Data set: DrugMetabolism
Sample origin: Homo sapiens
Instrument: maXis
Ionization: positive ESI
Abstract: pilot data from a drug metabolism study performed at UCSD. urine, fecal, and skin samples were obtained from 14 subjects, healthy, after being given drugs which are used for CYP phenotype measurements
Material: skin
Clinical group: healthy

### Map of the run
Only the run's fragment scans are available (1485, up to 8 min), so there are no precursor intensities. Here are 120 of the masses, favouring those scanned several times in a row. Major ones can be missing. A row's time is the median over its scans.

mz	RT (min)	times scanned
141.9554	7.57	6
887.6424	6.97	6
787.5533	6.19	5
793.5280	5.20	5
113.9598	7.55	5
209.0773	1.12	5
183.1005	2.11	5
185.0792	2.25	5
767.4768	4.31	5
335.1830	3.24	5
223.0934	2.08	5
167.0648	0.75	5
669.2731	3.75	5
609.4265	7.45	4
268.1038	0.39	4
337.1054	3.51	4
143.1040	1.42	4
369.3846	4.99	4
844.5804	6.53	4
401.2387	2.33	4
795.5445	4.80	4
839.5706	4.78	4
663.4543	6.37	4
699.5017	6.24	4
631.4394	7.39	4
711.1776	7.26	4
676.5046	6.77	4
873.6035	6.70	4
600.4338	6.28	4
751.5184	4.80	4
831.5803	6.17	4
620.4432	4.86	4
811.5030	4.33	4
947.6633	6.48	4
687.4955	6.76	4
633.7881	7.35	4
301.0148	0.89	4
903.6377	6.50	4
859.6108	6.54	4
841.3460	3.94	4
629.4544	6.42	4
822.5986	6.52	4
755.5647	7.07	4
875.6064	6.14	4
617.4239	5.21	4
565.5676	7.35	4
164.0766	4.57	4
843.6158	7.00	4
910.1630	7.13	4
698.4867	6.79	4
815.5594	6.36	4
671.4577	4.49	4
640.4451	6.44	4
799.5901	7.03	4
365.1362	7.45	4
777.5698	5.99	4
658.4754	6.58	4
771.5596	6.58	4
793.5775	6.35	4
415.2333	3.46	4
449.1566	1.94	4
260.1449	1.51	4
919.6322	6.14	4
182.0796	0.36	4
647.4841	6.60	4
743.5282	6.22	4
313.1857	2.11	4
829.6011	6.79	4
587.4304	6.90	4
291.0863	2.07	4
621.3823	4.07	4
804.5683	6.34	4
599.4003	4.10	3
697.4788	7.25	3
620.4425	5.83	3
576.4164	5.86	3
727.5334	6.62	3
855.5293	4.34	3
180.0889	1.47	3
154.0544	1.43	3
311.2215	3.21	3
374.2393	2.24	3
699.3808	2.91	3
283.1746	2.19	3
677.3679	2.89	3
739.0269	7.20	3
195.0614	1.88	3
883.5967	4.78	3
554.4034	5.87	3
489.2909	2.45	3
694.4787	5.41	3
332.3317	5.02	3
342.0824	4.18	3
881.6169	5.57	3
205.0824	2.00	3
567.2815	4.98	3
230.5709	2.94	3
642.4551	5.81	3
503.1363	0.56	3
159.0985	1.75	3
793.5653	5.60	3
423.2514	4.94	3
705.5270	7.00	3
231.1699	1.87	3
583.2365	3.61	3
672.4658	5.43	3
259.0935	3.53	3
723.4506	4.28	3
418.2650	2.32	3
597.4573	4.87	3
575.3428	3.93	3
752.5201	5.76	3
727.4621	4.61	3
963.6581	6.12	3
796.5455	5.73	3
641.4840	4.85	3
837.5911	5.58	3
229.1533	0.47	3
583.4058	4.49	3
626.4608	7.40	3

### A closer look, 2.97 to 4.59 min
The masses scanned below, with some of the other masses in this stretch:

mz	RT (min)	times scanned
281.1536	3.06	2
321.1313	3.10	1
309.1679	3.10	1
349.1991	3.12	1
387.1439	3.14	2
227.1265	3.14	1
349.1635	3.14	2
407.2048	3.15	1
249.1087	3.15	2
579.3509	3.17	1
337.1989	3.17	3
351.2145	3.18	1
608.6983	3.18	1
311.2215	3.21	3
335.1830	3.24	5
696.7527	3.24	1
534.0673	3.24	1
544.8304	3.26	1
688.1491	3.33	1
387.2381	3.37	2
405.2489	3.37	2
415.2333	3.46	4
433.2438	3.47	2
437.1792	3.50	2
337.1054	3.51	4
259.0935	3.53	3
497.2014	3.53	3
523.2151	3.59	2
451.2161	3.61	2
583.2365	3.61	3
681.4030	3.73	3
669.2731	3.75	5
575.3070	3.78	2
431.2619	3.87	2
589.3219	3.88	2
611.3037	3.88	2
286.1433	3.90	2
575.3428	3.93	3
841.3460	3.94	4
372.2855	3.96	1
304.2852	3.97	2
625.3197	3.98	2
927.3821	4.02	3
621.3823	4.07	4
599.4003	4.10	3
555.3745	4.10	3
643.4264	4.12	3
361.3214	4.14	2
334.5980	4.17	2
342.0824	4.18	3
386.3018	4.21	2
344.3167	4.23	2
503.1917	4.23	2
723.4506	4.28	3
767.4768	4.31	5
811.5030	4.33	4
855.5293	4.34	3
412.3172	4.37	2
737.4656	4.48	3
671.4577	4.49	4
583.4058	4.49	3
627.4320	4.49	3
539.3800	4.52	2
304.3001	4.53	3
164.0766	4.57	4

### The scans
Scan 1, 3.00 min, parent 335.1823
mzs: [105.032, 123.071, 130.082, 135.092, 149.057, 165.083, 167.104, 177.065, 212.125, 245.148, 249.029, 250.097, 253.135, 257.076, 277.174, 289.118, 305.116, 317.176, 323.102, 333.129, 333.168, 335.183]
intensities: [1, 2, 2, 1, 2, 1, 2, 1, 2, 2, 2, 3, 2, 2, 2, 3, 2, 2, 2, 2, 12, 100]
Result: Tentative composition C17H28NaO5+. This ion alone may not settle the call.

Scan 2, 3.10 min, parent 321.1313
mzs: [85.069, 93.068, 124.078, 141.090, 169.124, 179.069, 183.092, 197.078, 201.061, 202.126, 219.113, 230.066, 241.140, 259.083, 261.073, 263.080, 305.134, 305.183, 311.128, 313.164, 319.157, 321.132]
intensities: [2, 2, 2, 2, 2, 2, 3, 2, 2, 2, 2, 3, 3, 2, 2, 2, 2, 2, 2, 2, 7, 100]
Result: Tentative composition C15H22NaO6+. The call may need more than this one scan.

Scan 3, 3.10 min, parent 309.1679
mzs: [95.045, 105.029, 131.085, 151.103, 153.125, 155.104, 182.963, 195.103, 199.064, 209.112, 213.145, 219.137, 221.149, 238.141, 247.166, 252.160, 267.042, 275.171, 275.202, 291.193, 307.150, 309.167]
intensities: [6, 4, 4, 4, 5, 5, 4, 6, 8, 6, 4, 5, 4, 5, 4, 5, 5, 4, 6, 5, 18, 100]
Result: By mass alone: 131.085 C10H11+.

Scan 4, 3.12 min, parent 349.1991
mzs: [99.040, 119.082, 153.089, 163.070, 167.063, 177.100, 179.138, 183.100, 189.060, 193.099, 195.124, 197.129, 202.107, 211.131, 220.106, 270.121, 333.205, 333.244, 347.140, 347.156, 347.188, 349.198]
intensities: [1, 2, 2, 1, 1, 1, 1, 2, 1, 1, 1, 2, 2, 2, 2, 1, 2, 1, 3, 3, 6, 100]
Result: Tentative composition C20H29O5+. This scan alone may not settle the call.

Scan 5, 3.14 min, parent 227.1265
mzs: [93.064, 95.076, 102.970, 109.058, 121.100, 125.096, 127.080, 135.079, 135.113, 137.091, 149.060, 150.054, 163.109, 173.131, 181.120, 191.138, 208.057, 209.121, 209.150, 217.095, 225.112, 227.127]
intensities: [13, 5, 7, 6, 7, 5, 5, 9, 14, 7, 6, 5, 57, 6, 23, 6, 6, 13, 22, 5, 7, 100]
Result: Composition C12H19O4+; not identified further. This scan alone may not settle the call.

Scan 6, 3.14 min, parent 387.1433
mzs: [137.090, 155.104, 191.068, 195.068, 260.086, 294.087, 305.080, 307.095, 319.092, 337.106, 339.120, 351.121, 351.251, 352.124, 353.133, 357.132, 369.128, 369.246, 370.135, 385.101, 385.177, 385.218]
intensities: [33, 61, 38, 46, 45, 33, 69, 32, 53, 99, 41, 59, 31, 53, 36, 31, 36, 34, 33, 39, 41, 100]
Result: Tentative composition C21H23O7+.

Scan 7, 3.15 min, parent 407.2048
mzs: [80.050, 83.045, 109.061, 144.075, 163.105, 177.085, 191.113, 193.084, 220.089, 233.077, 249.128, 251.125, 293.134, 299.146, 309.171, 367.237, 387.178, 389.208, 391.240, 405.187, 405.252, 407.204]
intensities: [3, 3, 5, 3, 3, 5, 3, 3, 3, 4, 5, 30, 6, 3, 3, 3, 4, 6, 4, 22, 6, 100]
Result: Tentative composition C22H31O7+. This scan alone may not settle the call.

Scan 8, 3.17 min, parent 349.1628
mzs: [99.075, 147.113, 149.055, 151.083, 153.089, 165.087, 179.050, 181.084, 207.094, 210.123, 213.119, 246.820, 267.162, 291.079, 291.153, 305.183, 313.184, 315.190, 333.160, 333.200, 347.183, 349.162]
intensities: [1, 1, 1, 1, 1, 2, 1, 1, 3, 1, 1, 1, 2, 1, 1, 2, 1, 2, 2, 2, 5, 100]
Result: Losses from the precursor: HCl to 313.184.

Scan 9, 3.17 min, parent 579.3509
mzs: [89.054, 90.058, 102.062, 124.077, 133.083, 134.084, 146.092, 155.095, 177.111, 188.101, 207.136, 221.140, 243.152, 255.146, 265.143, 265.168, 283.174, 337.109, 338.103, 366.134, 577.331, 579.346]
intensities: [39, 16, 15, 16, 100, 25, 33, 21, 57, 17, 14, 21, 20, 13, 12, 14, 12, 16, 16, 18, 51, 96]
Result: Unknown.

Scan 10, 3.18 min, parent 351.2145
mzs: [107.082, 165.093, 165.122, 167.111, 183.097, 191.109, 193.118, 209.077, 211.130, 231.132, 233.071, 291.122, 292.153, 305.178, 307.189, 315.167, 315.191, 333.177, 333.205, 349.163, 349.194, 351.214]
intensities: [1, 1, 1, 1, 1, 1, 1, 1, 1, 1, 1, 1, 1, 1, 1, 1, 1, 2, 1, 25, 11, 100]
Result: Tentative composition C18H32NaO5+.

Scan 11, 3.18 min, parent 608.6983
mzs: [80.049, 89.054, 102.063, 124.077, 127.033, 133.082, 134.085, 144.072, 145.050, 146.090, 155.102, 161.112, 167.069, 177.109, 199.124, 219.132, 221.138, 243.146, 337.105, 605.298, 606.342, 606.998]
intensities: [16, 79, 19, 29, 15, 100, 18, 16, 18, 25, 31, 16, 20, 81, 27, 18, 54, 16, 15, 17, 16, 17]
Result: By mass alone: 146.090 C5H12N3O2+.

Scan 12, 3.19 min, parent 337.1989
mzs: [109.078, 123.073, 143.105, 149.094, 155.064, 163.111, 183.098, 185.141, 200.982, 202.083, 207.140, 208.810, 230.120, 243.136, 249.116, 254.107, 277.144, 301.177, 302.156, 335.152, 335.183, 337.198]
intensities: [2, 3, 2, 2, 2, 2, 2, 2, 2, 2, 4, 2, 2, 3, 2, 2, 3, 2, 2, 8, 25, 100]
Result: Tentative composition C17H30NaO5+. The call may need more than this one scan.

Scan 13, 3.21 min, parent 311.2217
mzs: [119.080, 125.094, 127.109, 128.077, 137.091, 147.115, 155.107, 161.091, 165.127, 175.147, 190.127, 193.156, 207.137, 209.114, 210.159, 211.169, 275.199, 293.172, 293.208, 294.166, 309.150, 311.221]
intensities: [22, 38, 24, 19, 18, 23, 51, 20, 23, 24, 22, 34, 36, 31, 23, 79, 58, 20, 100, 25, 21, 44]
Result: Composition C18H31O4+; not identified further. Estimated probability 0.99.
Fragment ions: 147.115 C11H15+ (C7H16O4 lost); 155.107 C9H15O2+ (C9H16O2 lost); 165.127 C11H17O+ (C7H14O3 lost); 175.147 C13H19+ (C5H12O4 lost); 193.156 C13H21O+ (C5H10O3 lost); 207.137 C13H19O2+ (C5H12O2 lost); 209.114 C12H17O3+ (C6H14O lost); 211.169 C13H23O2+ (C5H8O2 lost); 275.199 C18H27O2+ (2 H2O lost); 293.208 C18H29O3+ (H2O lost); 311.221 C18H31O4+ precursor

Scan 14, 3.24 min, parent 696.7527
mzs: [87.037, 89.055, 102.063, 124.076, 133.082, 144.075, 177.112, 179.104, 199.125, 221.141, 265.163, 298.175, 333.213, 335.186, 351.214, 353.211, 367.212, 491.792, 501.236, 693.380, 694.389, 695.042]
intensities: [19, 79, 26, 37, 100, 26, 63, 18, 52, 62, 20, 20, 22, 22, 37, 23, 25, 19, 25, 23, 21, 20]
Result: By mass alone: 144.075 C5H10N3O2+, 124.076 C7H10NO+.

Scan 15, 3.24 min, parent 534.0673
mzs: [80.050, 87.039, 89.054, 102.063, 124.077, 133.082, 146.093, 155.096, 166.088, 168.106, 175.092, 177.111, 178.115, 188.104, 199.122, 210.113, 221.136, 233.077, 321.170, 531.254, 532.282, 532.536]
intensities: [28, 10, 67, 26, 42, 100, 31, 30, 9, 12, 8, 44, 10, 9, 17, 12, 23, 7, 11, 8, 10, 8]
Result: By mass alone: 124.077 C7H10NO+, 80.050 C5H6N+.

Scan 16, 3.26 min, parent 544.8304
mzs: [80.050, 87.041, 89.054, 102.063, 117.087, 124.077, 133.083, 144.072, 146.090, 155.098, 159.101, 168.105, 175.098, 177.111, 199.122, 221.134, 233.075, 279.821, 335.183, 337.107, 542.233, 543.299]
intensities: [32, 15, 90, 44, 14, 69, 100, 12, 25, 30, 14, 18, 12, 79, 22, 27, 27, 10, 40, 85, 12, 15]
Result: By mass alone: 146.090 C5H12N3O2+, 80.050 C5H6N+.

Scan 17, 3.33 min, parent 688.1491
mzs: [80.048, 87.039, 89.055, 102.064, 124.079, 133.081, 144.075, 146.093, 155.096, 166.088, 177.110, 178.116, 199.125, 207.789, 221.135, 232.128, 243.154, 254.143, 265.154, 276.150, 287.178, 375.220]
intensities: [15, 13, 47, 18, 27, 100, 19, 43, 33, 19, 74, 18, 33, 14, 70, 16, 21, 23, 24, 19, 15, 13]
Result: By mass alone: 144.075 C5H10N3O2+, 102.064 C3H8N3O+.

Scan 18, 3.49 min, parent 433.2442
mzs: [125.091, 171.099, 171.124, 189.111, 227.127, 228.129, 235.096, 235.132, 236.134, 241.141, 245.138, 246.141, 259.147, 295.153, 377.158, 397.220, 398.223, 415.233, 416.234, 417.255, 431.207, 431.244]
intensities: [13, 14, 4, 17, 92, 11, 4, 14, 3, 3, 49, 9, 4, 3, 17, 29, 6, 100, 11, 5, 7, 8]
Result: Tentative composition C21H37O9+.
Fragment ions: 189.111 C9H17O4+; 227.127 C12H19O4+; 235.096 C13H15O4+; 235.132 C14H19O3+; 245.138 C12H21O5+ (C9H16O4 lost); 397.220 C21H33O7+ (2 H2O lost); 415.233 C21H35O8+ (H2O lost)

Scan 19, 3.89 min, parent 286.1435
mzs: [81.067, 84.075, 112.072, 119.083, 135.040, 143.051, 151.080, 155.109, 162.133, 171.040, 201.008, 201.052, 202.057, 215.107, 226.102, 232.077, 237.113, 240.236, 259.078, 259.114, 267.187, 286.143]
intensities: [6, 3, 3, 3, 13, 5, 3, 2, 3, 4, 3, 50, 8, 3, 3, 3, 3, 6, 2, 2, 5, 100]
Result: Composition C17H20NO3+; not identified further. Estimated probability 0.99.
Fragment ions: 201.052 C12H9O3+ (C5H11N lost); 215.107 C14H15O2+ (C3H5NO lost); 286.143 C17H20NO3+ precursor

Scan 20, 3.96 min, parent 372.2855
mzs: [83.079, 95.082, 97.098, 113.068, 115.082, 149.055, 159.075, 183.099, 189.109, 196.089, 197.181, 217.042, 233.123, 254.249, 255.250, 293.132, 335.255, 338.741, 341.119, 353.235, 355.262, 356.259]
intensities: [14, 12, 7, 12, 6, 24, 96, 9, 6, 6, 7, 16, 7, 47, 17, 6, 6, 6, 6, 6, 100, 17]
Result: C19H38N3O4+; most likely C19H37N3O4 as [M+H]+. No structure assigned.

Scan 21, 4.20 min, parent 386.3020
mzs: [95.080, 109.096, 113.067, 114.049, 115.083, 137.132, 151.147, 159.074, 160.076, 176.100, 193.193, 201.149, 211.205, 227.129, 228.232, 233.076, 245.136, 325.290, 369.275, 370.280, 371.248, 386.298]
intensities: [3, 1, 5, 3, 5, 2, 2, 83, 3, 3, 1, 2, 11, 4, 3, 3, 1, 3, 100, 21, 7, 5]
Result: C20H39N3O4, [M+H]+: Citrulline-C14:0 or an isomer (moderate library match). CCCCCCCCCCCCCC(=O)NC(CCCNC(N)=O)C(=O)O Branching and double-bond position are not determined by this spectrum.
Fragment ions: 137.132 C10H17+; 159.074 C6H11N2O3+; 211.205 C14H27O+ (C6H13N3O3 lost); 228.232 C14H30NO+ (C6H10N2O3 lost); 369.275 C20H37N2O4+ (NH3 lost); 386.298 C20H40N3O4+ precursor

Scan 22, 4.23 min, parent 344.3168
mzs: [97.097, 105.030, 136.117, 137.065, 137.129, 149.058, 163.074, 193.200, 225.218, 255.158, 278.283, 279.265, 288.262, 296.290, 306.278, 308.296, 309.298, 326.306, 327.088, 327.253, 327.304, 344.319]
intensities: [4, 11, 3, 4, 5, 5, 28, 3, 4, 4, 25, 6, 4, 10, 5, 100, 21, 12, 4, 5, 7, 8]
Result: C20H42NO3+; most likely C20H41NO3 as [M+H]+. No structure assigned. Estimated probability 0.94.
Fragment ions: 278.283 C19H36N+; 279.265 C19H35O+; 296.290 C19H38NO+ (CH4O2 lost); 308.296 C20H38NO+ (2 H2O lost); 326.306 C20H40NO2+ (H2O lost); 344.319 C20H42NO3+ precursor

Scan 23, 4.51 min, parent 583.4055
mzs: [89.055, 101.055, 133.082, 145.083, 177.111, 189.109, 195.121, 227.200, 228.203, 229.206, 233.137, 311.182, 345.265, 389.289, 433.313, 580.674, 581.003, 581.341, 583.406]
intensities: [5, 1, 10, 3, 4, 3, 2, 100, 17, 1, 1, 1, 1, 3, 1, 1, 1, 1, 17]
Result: C29H59O11+; most likely C29H58O11 as [M+H]+. No structure assigned. Estimated probability 0.82.
Fragment ions: 227.200 C14H27O2+; 583.406 C29H59O11+ precursor
Ranked candidates for C29H58O11 [M+H]+: CCCCCCCCCCCC(=O)OCCOCCOCCOCC(O)COCCOCCOCCOCCO (in silico) 0.13; CCCCCCCCCCCC(=O)OCCOC(COCCOCCO)COCCOCCOCCOCCO (in silico) 0.04; not listed 0.83

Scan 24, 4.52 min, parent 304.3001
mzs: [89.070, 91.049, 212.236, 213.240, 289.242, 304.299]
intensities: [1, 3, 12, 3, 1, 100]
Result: Benzododecinium, CCCCCCCCCCCC[N+](C)(C)Cc1ccccc1 or a close isomer (C21H38N, [M]+). Estimated probability 0.94. Likely class: Benzene and substituted derivatives.
Fragment ions: 212.236 C14H30N+ (C7H8 lost); 304.299 C21H38N+ precursor

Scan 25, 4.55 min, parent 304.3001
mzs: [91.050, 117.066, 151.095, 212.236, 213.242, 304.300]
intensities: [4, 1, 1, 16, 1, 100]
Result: Benzododecinium, CCCCCCCCCCCC[N+](C)(C)Cc1ccccc1 or a close isomer (C21H38N, [M]+). Estimated probability 0.94.
Fragment ions: 212.236 C14H30N+ (C7H8 lost); 304.300 C21H38N+ precursor

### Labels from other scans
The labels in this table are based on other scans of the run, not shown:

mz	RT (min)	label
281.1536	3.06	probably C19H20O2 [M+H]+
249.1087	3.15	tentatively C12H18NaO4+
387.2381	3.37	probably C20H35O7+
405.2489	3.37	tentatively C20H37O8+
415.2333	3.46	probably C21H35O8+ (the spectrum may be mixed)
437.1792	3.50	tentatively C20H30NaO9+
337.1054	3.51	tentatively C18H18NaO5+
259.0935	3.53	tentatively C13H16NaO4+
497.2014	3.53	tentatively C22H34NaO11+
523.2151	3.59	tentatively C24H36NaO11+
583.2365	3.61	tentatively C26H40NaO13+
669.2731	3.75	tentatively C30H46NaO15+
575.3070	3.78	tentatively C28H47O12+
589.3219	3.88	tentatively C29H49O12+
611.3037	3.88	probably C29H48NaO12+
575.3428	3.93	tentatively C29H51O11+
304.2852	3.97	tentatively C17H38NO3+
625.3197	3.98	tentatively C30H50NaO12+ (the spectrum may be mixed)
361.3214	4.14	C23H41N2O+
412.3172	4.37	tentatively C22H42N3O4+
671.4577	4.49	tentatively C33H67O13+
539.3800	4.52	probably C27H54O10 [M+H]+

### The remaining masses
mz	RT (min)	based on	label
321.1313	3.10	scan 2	tentatively C15H22NaO6+
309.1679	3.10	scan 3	unknown
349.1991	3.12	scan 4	tentatively C20H29O5+
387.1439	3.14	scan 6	tentatively C21H23O7+
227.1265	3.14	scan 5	probably C12H19O4+
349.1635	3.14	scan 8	unknown
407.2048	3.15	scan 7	tentatively C22H31O7+
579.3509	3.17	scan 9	unknown
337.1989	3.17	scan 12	tentatively C17H30NaO5+
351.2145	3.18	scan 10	tentatively C18H32NaO5+
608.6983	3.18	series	likely a PEG-type polymer or detergent, one of a series 44.026 Da apart in neutral mass
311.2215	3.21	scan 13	C18H31O4+
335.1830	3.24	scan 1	tentatively C17H28NaO5+
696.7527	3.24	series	likely a PEG-type polymer or detergent, one of a series 44.026 Da apart in neutral mass
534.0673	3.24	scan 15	unknown
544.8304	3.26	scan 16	unknown
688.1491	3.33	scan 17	unknown
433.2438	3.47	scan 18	tentatively C21H37O9+
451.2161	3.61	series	likely a PEG-type polymer or detergent, one of a series 44.026 Da apart in neutral mass
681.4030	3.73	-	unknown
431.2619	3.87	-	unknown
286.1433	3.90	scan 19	C17H20NO3+
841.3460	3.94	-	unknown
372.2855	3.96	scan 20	probably C19H37N3O4 [M+H]+
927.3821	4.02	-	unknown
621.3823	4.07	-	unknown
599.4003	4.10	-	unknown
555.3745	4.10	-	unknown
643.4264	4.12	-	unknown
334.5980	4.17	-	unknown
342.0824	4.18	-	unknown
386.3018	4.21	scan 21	tentatively Citrulline-C14:0 or an isomer, C20H39N3O4 [M+H]+
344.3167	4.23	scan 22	probably C20H41NO3 [M+H]+
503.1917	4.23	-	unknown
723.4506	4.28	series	likely a PEG-type polymer or detergent, one of a series 44.026 Da apart in neutral mass
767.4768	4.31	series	likely a PEG-type polymer or detergent, one of a series 44.026 Da apart in neutral mass
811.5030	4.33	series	likely a PEG-type polymer or detergent, one of a series 44.026 Da apart in neutral mass
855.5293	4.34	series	likely a PEG-type polymer or detergent, one of a series 44.026 Da apart in neutral mass
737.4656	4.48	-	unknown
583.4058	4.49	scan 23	probably C29H58O11 [M+H]+
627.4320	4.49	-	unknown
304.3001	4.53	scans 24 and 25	Benzododecinium or an isomer, C21H38N [M]+, usually a lab contaminant
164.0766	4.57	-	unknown